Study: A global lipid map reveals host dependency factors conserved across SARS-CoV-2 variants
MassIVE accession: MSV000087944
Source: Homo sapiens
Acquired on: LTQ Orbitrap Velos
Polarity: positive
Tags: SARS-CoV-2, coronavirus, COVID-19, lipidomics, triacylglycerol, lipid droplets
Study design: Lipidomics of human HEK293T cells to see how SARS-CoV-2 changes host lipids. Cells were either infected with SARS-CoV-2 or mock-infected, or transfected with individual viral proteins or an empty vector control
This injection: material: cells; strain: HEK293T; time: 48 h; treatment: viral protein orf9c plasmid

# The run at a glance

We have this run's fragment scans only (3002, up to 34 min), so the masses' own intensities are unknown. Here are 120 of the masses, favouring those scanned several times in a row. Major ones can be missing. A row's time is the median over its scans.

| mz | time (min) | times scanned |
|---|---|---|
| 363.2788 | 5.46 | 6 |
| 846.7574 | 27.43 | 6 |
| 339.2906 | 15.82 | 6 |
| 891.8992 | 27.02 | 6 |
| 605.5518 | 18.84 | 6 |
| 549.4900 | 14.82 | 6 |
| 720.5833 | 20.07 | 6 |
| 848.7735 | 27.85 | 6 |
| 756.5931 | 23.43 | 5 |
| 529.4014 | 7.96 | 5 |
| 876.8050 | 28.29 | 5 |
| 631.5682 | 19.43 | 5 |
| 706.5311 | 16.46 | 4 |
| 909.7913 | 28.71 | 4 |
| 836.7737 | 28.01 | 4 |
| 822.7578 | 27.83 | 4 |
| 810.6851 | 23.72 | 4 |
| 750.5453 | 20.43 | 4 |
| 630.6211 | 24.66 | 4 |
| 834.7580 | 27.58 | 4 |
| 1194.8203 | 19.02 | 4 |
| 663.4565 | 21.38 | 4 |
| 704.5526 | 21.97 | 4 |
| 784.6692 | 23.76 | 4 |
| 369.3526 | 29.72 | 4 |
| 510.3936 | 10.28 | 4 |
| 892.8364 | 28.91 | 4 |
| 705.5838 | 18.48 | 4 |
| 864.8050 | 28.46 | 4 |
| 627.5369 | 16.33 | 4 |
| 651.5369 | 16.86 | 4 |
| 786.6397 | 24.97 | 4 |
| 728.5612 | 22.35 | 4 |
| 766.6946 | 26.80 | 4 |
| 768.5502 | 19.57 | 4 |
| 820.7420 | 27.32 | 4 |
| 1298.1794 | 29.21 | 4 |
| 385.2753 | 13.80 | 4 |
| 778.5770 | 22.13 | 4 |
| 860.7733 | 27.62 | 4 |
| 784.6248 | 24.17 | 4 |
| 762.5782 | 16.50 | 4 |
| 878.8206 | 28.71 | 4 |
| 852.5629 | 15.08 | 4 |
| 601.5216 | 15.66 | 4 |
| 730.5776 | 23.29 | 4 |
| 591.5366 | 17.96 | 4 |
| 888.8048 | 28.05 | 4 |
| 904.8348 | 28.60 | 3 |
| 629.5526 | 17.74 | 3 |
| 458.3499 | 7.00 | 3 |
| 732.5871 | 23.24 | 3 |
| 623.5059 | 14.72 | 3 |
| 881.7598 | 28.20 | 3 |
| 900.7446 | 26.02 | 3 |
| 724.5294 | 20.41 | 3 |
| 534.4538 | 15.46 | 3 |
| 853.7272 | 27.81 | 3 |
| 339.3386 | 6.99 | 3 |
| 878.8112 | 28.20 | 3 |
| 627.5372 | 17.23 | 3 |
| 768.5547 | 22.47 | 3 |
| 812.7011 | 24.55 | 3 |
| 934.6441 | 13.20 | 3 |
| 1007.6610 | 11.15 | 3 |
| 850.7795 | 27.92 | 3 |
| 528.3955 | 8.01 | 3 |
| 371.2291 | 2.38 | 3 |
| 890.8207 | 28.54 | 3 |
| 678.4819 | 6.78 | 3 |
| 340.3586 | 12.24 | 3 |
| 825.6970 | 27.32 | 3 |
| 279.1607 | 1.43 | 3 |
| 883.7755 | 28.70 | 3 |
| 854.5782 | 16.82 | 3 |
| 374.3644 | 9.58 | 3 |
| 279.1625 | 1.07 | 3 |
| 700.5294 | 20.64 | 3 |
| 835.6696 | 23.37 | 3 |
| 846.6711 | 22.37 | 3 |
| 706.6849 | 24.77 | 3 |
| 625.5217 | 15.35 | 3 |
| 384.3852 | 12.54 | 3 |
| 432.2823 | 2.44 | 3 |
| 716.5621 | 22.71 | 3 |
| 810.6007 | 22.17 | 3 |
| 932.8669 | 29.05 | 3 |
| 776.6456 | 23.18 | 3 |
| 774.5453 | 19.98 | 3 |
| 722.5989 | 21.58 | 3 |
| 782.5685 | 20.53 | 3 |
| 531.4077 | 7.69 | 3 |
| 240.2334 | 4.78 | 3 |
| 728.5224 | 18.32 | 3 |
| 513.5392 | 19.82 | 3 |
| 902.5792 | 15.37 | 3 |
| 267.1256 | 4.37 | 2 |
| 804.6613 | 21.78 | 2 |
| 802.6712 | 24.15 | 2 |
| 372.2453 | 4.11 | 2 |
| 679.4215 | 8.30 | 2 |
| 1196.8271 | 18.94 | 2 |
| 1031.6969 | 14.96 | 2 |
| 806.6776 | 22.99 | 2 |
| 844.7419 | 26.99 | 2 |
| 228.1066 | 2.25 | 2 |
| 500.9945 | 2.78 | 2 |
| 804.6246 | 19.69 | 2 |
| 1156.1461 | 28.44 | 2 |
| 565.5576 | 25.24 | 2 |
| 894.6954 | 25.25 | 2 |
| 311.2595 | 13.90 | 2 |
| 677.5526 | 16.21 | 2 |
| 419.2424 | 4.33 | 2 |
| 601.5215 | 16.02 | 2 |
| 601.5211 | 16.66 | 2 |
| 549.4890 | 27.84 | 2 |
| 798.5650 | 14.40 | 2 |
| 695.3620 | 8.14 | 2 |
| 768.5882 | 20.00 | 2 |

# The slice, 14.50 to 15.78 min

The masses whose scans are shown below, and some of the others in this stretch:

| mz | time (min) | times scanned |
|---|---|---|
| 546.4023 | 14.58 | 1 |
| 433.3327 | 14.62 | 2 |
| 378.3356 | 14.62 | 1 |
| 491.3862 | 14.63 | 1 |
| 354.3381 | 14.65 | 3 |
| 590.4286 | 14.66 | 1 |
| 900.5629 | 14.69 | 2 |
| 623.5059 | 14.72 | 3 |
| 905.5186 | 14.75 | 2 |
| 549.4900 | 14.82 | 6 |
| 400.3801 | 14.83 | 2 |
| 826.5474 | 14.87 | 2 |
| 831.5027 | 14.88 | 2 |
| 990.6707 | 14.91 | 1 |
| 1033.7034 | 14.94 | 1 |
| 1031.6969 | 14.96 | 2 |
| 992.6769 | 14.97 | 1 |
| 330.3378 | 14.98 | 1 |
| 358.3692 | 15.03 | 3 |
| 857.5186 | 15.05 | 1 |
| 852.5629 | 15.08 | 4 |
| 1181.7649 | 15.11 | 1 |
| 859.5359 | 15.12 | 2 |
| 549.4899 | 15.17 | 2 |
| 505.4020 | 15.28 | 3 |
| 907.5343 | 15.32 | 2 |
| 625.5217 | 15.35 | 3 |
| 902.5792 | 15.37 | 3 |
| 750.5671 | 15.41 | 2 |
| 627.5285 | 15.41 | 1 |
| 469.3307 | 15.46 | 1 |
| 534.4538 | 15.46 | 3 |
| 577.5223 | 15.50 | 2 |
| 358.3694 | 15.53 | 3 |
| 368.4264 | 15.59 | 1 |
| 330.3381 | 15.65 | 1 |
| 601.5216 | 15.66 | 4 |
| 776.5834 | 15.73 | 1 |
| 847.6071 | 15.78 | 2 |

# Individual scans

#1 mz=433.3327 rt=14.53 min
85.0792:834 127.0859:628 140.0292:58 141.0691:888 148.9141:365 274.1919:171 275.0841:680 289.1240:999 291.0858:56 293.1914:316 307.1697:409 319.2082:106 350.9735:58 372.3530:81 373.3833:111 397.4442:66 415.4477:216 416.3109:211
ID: Ion formula probably C27H45O4+. This scan alone may not settle the call. Much of the strong signal is not assigned to this ion.

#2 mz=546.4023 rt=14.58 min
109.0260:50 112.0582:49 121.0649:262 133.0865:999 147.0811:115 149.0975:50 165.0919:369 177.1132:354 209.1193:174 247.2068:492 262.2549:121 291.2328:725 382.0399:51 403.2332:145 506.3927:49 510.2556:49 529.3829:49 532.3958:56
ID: Tentatively CCCCCCCCCc1ccc(OCCOCCOCCOCCOCCOCCOCCO)cc1 or a related isomer (C29H52O8, [M+NH4]+).
Assigned peaks:
121.0649: C8H9O+
147.0811: C10H11O+
149.0975: C10H13O+
165.0919: C10H13O2+
247.2068: C17H27O+
262.2549: C18H32N+
291.2328: C19H31O2+
403.2332: C20H35O8+
Structure candidates for C29H52O8 [M+NH4]+, most likely first:
CCCCCCCCCc1ccc(OCCOCCOCCOCCOCCOCCOCCO)cc1, p=21%
CCCCCCC(C)(C)c1ccc(OCCOCCOCCOCCOCCOCCOCCO)cc1, p=17%
something else, p=62%

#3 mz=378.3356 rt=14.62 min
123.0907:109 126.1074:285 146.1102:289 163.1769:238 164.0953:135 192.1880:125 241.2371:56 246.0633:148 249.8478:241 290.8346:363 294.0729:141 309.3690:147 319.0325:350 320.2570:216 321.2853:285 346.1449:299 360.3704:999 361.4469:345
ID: Composition C22H45NNaO2+; not identified further. Another ion of the same compound would help confirm this. Much of the strong signal is not assigned to this ion.

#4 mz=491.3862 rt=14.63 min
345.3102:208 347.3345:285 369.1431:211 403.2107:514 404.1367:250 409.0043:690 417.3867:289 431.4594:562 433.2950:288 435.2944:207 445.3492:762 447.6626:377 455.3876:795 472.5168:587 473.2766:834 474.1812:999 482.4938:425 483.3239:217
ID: Ion formula probably C29H51N2O4+. This scan alone may not settle the call. Much of the strong signal is not assigned to this ion.

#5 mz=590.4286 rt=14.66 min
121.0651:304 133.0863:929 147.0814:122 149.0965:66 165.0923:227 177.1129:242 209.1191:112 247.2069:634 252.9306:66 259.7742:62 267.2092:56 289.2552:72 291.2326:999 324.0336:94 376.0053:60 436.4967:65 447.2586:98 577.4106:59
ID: Tentatively CCCCCCCCCc1ccc(OCCOCCOCCOCCOCCOCCOCCOCCO)cc1 or a related isomer (C31H56O9, [M+NH4]+).
Assigned peaks:
121.0651: C8H9O+
147.0814: C10H11O+
149.0965: C10H13O+
165.0923: C10H13O2+
209.1191: C12H17O3+
247.2069: C17H27O+
291.2326: C19H31O2+
Structure candidates for C31H56O9 [M+NH4]+, most likely first:
CCCCCCCCCc1ccc(OCCOCCOCCOCCOCCOCCOCCOCCO)cc1, p=34%
CCC(C)CCC(CC)c1ccc(OCCOCCOCCOCCOCCOCCOCCOCCO)cc1, p=4%
CCCCCCC(C)(C)c1ccc(OCCOCCOCCOCCOCCOCCOCCOCCO)cc1, p=4%
CCCCC(CCCC)c1ccc(OCCOCCOCCOCCOCCOCCOCCOCCO)cc1, p=3%
something else, p=55%

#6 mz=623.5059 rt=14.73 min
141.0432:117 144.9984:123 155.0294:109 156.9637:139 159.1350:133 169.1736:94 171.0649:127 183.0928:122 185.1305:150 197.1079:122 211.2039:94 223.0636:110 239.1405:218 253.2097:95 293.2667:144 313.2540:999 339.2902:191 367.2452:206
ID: Composition C41H67O4+; not identified further. This scan alone may not settle the call. Much of the strong signal is not assigned to this ion.

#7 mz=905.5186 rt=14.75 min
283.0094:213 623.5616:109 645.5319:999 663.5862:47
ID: Lipid PI 38:6 (C47H79O13P, [M+Na]+); chains and positions are not fixed. This scan alone may not settle the call.
Assigned peaks:
283.0094: C11H7O9+
645.5319: C37H73O8+

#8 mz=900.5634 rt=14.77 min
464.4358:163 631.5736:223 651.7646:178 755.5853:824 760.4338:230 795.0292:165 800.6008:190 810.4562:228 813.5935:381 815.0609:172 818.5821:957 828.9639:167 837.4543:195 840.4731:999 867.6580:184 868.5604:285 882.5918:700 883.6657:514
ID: Elutes with scan 7, and the two masses fit one molecule, C47H79O13P, as [M+Na]+ there and [M+NH4]+ here. The ion is then C47H83NO13P+.

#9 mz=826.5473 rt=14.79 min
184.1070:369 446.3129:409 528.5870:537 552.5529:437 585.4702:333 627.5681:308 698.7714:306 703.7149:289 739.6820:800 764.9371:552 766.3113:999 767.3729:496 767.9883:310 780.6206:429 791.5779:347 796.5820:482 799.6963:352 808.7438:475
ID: Ion formula probably C41H81NO13P+. Another ion of the same compound would help confirm this. Much of the strong signal is not assigned to this ion.

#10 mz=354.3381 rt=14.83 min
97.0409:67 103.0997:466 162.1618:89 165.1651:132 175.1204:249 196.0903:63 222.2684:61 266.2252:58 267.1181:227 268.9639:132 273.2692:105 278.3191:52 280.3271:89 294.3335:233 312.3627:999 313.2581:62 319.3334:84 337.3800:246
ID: Composition C22H44NO2+; not identified further. This scan alone may not settle the call. Much of the strong signal is not assigned to this ion.

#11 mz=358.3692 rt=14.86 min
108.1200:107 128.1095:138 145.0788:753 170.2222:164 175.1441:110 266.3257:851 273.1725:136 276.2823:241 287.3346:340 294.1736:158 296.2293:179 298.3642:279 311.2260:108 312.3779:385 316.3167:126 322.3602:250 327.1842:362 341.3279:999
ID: Ion formula probably C22H48NO2+.

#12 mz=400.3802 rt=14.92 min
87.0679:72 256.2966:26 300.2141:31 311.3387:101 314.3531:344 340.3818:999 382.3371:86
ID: Ion formula probably C24H50NO3+.

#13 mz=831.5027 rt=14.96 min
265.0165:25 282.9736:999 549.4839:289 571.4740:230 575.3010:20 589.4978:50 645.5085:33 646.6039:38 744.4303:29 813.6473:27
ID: Composition C41H77NaO13P+; not identified further. This scan alone may not settle the call.

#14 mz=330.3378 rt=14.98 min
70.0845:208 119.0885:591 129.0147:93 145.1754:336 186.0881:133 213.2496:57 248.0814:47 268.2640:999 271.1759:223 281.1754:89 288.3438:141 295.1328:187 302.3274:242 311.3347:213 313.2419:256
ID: Composition C20H44NO2+; not identified further. Much of the strong signal is not assigned to this ion.

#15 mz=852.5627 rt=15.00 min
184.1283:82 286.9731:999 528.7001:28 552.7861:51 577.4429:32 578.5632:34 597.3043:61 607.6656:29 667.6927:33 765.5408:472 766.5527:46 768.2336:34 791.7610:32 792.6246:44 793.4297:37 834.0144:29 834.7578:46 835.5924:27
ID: Ion formula probably C43H83NO13P+. Another ion of the same compound would help confirm this.

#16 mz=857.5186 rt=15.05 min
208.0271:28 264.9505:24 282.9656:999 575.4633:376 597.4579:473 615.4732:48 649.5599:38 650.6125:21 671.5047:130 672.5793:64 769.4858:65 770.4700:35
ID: Ion C43H79NaO13P+, likely [M+Na]+ of C43H79O13P; structure open. Class: Glycerophospholipids. This scan alone may not settle the call.
Assigned peaks:
575.4633: C36H64O3P+
615.4732: C33H69NaO6P+
671.5047: C38H72O7P+
769.4858: C36H75NaO13P+ (loss of C7H4)

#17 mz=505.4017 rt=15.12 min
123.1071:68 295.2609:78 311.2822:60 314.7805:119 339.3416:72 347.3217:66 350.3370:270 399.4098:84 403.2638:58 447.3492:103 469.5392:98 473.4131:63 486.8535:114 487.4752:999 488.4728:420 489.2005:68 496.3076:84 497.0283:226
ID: Ion formula probably C30H53N2O4+. This scan alone may not settle the call. Much of the strong signal is not assigned to this ion.

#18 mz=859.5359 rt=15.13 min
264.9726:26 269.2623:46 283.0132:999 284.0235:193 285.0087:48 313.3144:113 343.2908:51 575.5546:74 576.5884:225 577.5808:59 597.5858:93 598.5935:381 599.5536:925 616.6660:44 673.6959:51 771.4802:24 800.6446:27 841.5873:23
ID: Ion formula probably C45H80O13P+. This scan alone may not settle the call.

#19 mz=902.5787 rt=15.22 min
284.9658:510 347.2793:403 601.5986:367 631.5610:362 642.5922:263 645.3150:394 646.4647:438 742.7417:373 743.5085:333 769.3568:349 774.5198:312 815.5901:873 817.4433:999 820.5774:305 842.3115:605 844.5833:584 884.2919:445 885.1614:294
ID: Ion formula probably C47H85NO13P+.

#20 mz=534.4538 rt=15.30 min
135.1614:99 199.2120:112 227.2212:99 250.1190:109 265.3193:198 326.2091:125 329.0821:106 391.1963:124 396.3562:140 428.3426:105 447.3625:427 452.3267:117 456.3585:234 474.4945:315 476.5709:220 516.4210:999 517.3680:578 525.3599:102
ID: Ion formula probably C33H60NO4+. Much of the strong signal is not assigned to this ion.

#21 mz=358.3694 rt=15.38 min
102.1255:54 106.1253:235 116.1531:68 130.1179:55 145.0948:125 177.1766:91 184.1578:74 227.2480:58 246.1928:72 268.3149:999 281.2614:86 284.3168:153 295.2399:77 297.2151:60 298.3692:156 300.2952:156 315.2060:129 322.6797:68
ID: Composition C22H48NO2+; not identified further.

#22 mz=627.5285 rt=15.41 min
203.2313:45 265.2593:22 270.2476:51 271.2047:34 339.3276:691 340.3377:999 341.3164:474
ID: Ion formula probably C41H69O4+. What was isolated is the M+2 isotope of that ion.

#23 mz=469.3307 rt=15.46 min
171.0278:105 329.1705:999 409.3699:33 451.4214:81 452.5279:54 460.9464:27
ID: Ion formula probably C28H46NaO4+. This scan alone may not settle the call.

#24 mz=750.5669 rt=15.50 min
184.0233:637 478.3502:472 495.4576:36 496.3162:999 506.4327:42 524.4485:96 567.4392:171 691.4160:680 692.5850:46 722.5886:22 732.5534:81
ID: Ion formula probably C40H81NO9P+. This scan alone may not settle the call.

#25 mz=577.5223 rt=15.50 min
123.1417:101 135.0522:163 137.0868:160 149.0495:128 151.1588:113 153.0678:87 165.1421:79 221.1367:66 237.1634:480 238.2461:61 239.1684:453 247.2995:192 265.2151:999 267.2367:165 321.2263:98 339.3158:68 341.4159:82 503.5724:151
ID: Composition C37H69O4+; not identified further. This scan alone may not settle the call. Much of the strong signal is not assigned to this ion.

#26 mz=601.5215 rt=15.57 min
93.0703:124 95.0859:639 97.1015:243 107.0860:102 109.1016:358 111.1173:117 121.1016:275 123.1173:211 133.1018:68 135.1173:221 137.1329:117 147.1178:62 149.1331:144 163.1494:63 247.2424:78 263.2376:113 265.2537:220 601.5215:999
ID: Ion C39H69O4+, likely [M+H-H2O]+ of C39H70O5; structure open. Class: Glycerolipids.
Assigned peaks:
93.0703: C7H9+
95.0859: C7H11+
97.1015: C7H13+
107.0860: C8H11+
109.1016: C8H13+
111.1173: C8H15+
121.1016: C9H13+
123.1173: C9H15+
133.1018: C10H13+
135.1173: C10H15+
137.1329: C10H17+
147.1178: C11H15+
149.1331: C11H17+
163.1494: C12H19+
247.2424: C18H31+
263.2376: C18H31O+
265.2537: C18H33O+
601.5215: C39H69O4+ (precursor)

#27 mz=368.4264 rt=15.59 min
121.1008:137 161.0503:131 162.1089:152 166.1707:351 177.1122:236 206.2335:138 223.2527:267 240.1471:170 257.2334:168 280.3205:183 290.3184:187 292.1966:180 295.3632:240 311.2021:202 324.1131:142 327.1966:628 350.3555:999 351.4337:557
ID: Ion formula probably C25H54N+. Much of the strong signal is not assigned to this ion.

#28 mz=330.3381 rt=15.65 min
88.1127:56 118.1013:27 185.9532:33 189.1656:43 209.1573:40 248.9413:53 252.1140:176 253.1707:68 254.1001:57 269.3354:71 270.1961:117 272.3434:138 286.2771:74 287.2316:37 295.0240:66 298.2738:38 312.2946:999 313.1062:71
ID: Ion formula probably C20H44NO2+. Much of the strong signal is not assigned to this ion.

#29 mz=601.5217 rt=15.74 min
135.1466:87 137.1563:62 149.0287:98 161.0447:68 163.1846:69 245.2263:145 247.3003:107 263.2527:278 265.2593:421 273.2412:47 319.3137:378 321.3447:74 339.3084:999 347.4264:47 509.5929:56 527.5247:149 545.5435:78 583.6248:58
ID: Ion formula probably C39H69O4+. Much of the strong signal is not assigned to this ion.

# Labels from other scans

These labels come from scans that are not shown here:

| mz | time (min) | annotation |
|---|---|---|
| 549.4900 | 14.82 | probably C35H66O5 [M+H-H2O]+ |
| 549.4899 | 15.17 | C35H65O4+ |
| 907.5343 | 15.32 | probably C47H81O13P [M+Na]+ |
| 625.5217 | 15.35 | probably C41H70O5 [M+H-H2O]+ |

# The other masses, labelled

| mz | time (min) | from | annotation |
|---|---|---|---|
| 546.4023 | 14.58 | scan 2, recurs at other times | tentatively CCCCCCCCCc1ccc(OCCOCCOCCOCCOCCOCCOCCO)cc1 or an isomer, C29H52O8 [M+NH4]+, usually a lab contaminant (perhaps background, or a peak's tail) |
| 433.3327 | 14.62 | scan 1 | tentatively C27H45O4+ (the spectrum may be mixed) |
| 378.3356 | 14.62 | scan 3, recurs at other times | probably C22H45NNaO2+ (the spectrum may be mixed) (perhaps background, or a peak's tail) |
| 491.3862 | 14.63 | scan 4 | tentatively C29H51N2O4+ (the spectrum may be mixed) |
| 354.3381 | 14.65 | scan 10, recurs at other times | probably C22H44NO2+ (the spectrum may be mixed) (perhaps background, or a peak's tail) |
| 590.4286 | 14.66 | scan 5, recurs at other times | tentatively CCCCCCCCCc1ccc(OCCOCCOCCOCCOCCOCCOCCOCCO)cc1 or an isomer, C31H56O9 [M+NH4]+, usually a lab contaminant (perhaps background, or a peak's tail) |
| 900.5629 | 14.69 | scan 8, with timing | probably [M+NH4]+ of the molecule that gives 905.5186 (likely PI 38:6) |
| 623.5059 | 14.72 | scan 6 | probably C41H67O4+ (the spectrum may be mixed) |
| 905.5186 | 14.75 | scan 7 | likely PI 38:6, C47H79O13P [M+Na]+ |
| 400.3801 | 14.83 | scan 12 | tentatively C24H50NO3+ |
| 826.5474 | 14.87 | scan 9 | tentatively C41H81NO13P+ (the spectrum may be mixed) |
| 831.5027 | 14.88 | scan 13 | probably C41H77NaO13P+ |
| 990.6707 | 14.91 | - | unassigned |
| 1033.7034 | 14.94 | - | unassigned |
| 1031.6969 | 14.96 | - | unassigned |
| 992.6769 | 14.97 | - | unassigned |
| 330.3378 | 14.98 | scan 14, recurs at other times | probably C20H44NO2+ (the spectrum may be mixed) (perhaps background, or a peak's tail) |
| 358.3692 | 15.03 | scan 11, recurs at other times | tentatively C22H48NO2+ (perhaps background, or a peak's tail) |
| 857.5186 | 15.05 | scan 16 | probably C43H79O13P [M+Na]+ |
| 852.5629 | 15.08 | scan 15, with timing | probably [M+NH4]+ of the molecule that gives 857.5186 (C43H79O13P) |
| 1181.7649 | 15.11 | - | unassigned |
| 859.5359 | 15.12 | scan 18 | tentatively C45H80O13P+ |
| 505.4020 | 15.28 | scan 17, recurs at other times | tentatively C30H53N2O4+ (the spectrum may be mixed) (perhaps background, or a peak's tail) |
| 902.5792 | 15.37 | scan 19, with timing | probably [M+NH4]+ of the molecule that gives 907.5343 (C47H81O13P) |
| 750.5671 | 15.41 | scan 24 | tentatively C40H81NO9P+ |
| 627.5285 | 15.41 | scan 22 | perhaps an isotope peak of C41H69O4+ |
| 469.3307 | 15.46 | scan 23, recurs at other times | tentatively C28H46NaO4+ (perhaps background, or a peak's tail) |
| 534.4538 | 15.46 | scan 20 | tentatively C33H60NO4+ (the spectrum may be mixed) |
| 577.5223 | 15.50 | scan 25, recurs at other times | probably C37H69O4+ (the spectrum may be mixed) (perhaps background, or a peak's tail) |
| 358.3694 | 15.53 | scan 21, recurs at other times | probably C22H48NO2+ (perhaps background, or a peak's tail) |
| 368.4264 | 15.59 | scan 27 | tentatively C25H54N+ (the spectrum may be mixed) |
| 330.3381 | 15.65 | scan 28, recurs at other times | tentatively C20H44NO2+ (the spectrum may be mixed) (perhaps background, or a peak's tail) |
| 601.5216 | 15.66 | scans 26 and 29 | probably C39H70O5 [M+H-H2O]+ |
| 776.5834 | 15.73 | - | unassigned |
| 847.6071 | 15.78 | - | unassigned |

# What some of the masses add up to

- At 14.75 min, 2 masses probably come from one molecule, likely PI 38:6 (C47H79O13P): 905.5186 [M+Na]+ and 900.5629 [M+NH4]+.
- At 15.05 min, 2 masses probably come from one molecule, C43H79O13P: 857.5186 [M+Na]+ and 852.5629 [M+NH4]+.
- At 15.32 min, 2 masses probably come from one molecule, C47H81O13P: 907.5343 [M+Na]+ and 902.5792 [M+NH4]+.